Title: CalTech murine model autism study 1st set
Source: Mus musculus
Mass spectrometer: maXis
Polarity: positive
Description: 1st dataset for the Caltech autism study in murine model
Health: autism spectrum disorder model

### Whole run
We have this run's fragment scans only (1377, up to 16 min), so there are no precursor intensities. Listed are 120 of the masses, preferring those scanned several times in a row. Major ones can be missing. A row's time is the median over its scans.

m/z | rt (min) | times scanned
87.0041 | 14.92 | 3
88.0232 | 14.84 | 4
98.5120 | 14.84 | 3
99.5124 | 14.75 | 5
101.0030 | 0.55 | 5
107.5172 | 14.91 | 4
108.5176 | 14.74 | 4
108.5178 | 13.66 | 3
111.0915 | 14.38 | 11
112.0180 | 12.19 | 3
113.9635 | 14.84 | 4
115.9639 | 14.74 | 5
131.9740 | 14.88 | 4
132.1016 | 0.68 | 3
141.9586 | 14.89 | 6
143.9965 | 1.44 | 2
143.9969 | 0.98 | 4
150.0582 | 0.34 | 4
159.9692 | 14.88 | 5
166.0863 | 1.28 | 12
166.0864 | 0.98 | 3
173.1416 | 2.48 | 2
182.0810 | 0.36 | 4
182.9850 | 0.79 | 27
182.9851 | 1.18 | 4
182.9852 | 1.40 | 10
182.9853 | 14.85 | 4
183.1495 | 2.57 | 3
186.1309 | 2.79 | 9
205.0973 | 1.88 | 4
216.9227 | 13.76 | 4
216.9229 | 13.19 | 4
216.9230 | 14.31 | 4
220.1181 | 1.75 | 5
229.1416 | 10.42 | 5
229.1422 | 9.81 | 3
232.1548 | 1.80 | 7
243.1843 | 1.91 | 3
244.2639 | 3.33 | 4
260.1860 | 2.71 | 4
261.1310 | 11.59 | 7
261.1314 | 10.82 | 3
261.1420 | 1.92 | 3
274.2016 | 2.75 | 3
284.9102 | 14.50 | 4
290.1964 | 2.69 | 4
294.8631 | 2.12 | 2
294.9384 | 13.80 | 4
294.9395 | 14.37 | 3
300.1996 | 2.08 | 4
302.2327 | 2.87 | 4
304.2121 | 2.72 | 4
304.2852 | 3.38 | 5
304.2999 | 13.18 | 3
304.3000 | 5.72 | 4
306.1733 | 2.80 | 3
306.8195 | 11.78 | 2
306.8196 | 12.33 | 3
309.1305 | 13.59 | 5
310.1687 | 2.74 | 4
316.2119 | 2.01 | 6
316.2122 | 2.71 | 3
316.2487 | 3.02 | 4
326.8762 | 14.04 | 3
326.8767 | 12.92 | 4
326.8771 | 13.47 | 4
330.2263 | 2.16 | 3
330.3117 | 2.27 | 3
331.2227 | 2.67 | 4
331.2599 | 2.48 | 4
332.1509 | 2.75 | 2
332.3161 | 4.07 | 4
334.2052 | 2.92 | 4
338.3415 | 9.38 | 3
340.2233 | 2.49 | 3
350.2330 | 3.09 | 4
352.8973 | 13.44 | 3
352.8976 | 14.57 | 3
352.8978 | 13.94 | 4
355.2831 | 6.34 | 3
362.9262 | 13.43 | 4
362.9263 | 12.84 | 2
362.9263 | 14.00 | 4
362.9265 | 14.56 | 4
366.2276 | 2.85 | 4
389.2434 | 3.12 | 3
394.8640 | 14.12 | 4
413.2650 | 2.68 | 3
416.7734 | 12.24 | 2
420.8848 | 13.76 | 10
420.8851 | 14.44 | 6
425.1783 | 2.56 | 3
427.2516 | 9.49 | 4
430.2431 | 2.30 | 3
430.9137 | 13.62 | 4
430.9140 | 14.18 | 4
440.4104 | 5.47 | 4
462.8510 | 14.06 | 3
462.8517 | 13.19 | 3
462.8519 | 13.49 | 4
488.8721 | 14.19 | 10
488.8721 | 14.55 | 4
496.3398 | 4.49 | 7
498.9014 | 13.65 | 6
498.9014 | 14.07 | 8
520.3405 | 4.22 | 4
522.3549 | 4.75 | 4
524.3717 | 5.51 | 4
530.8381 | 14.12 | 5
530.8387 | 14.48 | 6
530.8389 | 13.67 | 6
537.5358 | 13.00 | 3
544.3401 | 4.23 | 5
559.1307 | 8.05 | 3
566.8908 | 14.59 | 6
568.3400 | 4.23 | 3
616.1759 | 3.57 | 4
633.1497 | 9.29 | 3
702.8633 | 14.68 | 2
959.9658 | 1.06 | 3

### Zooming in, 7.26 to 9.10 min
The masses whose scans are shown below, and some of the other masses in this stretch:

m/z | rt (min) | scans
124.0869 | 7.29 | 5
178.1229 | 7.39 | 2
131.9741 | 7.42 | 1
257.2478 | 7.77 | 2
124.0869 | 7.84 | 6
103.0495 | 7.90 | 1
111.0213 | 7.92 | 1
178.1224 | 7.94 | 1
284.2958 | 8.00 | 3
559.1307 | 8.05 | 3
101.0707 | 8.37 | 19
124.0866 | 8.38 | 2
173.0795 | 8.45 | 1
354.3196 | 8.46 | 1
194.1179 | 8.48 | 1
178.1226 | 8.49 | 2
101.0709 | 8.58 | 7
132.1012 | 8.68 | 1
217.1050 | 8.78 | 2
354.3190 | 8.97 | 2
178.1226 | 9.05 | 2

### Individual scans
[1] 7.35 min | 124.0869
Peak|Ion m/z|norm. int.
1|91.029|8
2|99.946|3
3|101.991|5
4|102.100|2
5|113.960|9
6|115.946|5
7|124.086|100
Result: C6H10N3+; most likely C6H9N3 as [M+H]+. No structure assigned.

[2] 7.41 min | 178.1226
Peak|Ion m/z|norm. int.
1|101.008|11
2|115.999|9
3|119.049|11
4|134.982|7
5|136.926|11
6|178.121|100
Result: Ion formula probably C11H16NO+.

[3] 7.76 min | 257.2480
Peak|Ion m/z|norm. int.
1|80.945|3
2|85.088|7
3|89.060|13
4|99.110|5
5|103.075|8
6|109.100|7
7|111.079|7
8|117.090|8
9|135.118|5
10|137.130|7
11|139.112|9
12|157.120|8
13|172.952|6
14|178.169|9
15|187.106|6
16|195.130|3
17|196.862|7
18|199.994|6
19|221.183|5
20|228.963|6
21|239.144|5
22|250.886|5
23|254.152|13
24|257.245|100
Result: Ion formula probably C16H33O2+.

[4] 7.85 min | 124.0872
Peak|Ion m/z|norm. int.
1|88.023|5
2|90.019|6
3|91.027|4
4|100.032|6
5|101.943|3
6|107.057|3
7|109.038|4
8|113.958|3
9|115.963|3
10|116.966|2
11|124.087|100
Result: Ion formula probably C6H10N3+. A better scan would help confirm this.

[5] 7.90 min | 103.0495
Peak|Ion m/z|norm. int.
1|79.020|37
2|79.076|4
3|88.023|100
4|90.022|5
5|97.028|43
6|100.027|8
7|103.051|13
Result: Ion formula probably C3H7N2O2+. A better scan would help confirm this. Some main peaks are unassigned, so the spectrum may be mixed.

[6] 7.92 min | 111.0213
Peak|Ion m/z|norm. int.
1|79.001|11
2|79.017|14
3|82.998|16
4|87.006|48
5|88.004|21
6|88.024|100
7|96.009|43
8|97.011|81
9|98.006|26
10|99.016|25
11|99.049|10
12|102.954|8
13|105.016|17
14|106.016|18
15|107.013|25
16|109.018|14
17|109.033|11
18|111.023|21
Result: Unknown.

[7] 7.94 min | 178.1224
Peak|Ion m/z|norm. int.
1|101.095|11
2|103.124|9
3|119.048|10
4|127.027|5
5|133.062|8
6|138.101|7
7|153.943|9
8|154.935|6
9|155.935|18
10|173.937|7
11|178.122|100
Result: Ion formula probably C11H16NO+.

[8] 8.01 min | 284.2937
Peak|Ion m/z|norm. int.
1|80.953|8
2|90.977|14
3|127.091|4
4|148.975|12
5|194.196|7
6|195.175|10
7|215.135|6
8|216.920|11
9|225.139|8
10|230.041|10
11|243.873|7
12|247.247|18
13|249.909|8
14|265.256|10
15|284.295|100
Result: Ion formula probably C18H38NO+.

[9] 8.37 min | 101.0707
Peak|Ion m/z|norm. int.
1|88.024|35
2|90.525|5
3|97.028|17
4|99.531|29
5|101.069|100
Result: Ion formula probably C4H9N2O+.

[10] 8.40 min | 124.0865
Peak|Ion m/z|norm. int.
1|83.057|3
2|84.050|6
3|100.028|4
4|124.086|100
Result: Ion formula probably C6H10N3+. A better scan would help confirm this.

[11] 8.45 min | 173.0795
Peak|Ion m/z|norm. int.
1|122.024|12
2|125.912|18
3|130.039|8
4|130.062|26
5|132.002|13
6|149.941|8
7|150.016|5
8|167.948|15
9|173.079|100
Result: Ion formula probably C6H14NaO4+. This spectrum alone may not be enough to confirm it.

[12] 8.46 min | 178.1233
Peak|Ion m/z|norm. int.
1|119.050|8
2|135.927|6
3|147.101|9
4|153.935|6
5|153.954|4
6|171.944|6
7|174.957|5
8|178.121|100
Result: Composition C11H16NO+; not identified further. A better scan would help confirm this.

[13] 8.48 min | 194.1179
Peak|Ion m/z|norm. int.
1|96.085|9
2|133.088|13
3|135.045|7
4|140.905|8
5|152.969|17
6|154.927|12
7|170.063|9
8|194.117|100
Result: Ion formula probably C11H16NO2+. A better scan would help confirm this.

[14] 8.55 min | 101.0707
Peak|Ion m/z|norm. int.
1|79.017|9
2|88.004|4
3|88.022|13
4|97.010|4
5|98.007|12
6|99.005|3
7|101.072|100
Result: Composition C4H9N2O+; not identified further. A better scan would help confirm this.

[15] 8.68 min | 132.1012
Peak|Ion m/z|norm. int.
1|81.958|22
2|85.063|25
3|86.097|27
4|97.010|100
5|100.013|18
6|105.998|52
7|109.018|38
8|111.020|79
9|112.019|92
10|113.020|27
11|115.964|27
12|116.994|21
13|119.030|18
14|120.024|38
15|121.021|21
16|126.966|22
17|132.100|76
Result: Composition C6H14NO2+; not identified further. A better scan would help confirm this. Some main peaks are unassigned, so the spectrum may be mixed.

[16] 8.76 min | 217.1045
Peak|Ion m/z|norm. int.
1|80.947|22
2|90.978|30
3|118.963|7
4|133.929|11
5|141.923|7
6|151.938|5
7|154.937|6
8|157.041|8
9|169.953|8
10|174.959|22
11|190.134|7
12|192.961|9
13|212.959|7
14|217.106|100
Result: Likely inorganic or metal-containing ion. A better scan would help confirm this. (p = 0.78)

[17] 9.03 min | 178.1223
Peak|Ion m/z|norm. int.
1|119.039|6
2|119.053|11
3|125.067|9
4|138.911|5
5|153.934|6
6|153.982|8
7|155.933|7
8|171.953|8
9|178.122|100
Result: Ion formula probably C11H16NO+.

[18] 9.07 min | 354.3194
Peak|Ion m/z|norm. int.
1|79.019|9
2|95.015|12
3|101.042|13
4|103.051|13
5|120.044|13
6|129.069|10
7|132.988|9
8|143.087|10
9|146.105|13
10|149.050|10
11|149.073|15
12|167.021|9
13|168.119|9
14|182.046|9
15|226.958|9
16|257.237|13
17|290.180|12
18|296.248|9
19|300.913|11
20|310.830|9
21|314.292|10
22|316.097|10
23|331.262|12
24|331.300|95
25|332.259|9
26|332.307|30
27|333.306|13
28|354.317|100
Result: No annotation.

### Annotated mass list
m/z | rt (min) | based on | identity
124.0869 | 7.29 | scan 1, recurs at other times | probably C6H9N3 [M+H]+ (perhaps background, or a peak's tail)
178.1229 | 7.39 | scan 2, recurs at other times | tentatively C11H16NO+ (perhaps background, or a peak's tail)
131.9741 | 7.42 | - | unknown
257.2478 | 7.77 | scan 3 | tentatively C16H33O2+
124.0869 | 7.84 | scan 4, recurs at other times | tentatively C6H10N3+ (perhaps background, or a peak's tail)
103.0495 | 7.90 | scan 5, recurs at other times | tentatively C3H7N2O2+ (the spectrum may be mixed) (perhaps background, or a peak's tail)
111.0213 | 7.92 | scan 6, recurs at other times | unknown (perhaps background, or a peak's tail)
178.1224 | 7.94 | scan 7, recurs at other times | tentatively C11H16NO+ (perhaps background, or a peak's tail)
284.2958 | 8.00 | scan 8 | tentatively C18H38NO+
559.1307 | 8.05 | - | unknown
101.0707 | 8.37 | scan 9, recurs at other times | tentatively C4H9N2O+ (perhaps background, or a peak's tail)
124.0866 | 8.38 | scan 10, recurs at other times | tentatively C6H10N3+ (perhaps background, or a peak's tail)
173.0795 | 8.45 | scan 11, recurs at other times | tentatively C6H14NaO4+ (perhaps background, or a peak's tail)
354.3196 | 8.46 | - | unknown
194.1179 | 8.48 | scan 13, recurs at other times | tentatively C11H16NO2+ (perhaps background, or a peak's tail)
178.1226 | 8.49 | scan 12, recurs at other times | probably C11H16NO+ (perhaps background, or a peak's tail)
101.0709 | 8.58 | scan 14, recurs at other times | probably C4H9N2O+ (perhaps background, or a peak's tail)
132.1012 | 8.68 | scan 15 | probably C6H14NO2+ (the spectrum may be mixed)
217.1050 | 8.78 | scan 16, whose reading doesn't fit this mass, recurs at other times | unknown (perhaps background, or a peak's tail)
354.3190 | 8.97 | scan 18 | unknown
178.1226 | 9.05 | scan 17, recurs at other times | tentatively C11H16NO+ (perhaps background, or a peak's tail)